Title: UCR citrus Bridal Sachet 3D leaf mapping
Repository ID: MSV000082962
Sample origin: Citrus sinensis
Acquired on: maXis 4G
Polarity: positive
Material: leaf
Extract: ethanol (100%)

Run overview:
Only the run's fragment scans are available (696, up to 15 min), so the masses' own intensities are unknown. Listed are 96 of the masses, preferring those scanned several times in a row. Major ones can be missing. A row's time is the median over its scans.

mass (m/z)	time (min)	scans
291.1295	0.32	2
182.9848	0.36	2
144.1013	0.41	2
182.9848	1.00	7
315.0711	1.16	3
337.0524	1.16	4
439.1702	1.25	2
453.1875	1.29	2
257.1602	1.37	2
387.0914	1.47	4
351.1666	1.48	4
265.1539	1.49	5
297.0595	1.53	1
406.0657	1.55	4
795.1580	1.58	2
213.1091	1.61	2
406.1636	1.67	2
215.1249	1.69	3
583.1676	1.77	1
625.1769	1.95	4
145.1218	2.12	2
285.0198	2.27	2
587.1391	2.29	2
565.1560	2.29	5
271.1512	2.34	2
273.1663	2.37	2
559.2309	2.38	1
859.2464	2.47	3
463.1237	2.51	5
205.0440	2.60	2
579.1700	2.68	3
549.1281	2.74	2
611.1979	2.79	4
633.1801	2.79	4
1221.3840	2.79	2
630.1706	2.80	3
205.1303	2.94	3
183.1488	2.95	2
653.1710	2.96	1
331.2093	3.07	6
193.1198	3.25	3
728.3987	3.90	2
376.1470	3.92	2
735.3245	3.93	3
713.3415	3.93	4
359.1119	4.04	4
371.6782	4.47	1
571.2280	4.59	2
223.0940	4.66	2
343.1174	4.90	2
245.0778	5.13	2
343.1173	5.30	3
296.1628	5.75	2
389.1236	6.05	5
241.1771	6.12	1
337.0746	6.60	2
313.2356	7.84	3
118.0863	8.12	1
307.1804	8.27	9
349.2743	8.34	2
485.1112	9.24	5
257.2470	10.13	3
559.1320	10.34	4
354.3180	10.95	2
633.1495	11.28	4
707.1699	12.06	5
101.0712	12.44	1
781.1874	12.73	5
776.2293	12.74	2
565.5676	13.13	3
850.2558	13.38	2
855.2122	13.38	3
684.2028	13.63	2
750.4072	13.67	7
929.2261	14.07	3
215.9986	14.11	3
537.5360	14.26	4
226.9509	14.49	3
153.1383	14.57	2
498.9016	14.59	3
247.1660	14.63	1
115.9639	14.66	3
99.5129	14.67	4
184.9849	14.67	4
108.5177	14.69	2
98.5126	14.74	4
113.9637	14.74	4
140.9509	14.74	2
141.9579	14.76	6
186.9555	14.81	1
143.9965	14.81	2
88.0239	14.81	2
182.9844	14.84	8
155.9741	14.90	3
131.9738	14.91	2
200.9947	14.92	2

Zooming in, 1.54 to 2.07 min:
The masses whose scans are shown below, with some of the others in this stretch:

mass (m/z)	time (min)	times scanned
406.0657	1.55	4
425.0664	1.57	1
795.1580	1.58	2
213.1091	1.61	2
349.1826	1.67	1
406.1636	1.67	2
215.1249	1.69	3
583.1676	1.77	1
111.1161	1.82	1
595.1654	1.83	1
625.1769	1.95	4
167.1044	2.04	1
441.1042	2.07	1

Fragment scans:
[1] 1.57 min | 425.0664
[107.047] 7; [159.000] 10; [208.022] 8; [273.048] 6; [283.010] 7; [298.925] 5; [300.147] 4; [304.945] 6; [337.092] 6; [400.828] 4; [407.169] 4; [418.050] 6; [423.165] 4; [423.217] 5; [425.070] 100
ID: Ion formula probably C16H18NaO12+. This ion alone may not settle the call.

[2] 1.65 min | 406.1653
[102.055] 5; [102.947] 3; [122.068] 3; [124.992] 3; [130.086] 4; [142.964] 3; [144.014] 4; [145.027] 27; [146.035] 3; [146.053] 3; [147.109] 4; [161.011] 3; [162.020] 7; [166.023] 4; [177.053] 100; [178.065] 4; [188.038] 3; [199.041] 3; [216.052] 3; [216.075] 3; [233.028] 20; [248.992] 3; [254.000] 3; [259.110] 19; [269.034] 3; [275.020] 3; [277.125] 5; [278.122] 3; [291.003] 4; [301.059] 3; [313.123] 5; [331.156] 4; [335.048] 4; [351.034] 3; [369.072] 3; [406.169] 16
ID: Ion formula probably C24H24NO5+. This scan alone may not settle the call.
Peak assignments: 313.123 C22H17O2+ (loss of C2H7NO3); 259.110 C19H15O+; 177.053 C10H9O3+; 145.027 C9H5O2+; 102.055 C4H8NO2+

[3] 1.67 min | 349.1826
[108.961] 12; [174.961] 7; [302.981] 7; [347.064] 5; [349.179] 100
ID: Ion formula probably C14H30NaO8+. This ion alone may not settle the call.

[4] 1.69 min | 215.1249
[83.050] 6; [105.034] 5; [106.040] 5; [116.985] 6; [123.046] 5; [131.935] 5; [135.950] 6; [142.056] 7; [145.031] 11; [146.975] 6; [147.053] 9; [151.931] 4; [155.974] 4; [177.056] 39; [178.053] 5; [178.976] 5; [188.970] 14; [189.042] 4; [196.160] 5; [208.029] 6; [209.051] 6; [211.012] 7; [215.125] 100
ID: The ion is C9H20NaO4+. This ion alone may not settle the call.

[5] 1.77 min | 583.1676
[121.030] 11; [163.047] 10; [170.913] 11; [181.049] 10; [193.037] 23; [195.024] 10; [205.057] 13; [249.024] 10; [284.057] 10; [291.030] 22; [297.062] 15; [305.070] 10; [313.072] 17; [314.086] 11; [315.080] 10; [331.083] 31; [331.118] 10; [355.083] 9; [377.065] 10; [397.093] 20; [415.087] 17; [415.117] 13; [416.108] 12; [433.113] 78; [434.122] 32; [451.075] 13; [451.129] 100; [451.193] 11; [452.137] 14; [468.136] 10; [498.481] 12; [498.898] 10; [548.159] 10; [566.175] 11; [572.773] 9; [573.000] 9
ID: Ion formula probably C26H31O15+.
Peak assignments: 451.193 C23H31O9+; 415.117 C25H19O6+; 415.087 C17H19O12+; 397.093 C14H21O13+; 331.118 C18H19O6+; 313.072 C17H13O6+; 305.070 C8H17O12+; 297.062 C13H13O8+; 249.024 C8H9O9+; 181.049 C9H9O4+

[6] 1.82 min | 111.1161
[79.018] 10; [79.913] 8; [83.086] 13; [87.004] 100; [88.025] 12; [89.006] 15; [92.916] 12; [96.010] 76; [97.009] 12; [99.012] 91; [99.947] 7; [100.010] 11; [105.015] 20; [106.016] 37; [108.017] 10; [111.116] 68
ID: Ion formula probably C8H15+. This scan alone may not settle the call. Much of the strong signal is not assigned to this ion.

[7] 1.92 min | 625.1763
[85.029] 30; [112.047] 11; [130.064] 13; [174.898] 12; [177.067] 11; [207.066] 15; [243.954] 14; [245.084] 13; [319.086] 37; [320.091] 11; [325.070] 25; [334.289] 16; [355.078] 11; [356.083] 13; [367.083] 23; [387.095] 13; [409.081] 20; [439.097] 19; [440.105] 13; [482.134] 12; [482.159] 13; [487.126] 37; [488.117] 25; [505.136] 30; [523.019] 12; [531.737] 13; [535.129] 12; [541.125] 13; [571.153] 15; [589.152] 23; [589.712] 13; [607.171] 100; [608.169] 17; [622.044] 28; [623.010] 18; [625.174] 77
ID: Ion formula probably C28H33O16+.

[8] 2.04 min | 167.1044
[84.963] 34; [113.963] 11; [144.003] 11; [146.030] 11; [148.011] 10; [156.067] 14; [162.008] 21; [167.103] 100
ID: Ion formula probably C6H11N6+. This scan alone may not settle the call. Much of the strong signal is not assigned to this ion.

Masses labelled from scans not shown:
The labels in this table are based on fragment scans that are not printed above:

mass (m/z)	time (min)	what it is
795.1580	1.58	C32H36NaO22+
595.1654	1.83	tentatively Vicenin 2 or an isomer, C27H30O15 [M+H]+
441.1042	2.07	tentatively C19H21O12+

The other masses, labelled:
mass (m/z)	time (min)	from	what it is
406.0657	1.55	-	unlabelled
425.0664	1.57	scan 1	tentatively C16H18NaO12+
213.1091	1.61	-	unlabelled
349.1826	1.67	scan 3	tentatively C14H30NaO8+
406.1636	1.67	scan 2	tentatively C24H24NO5+
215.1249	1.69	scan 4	probably C9H20NaO4+
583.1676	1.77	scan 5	tentatively C26H31O15+
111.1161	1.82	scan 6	tentatively C8H15+ (the spectrum may be mixed)
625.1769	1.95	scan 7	tentatively C28H33O16+
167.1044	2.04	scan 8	tentatively C6H11N6+ (the spectrum may be mixed)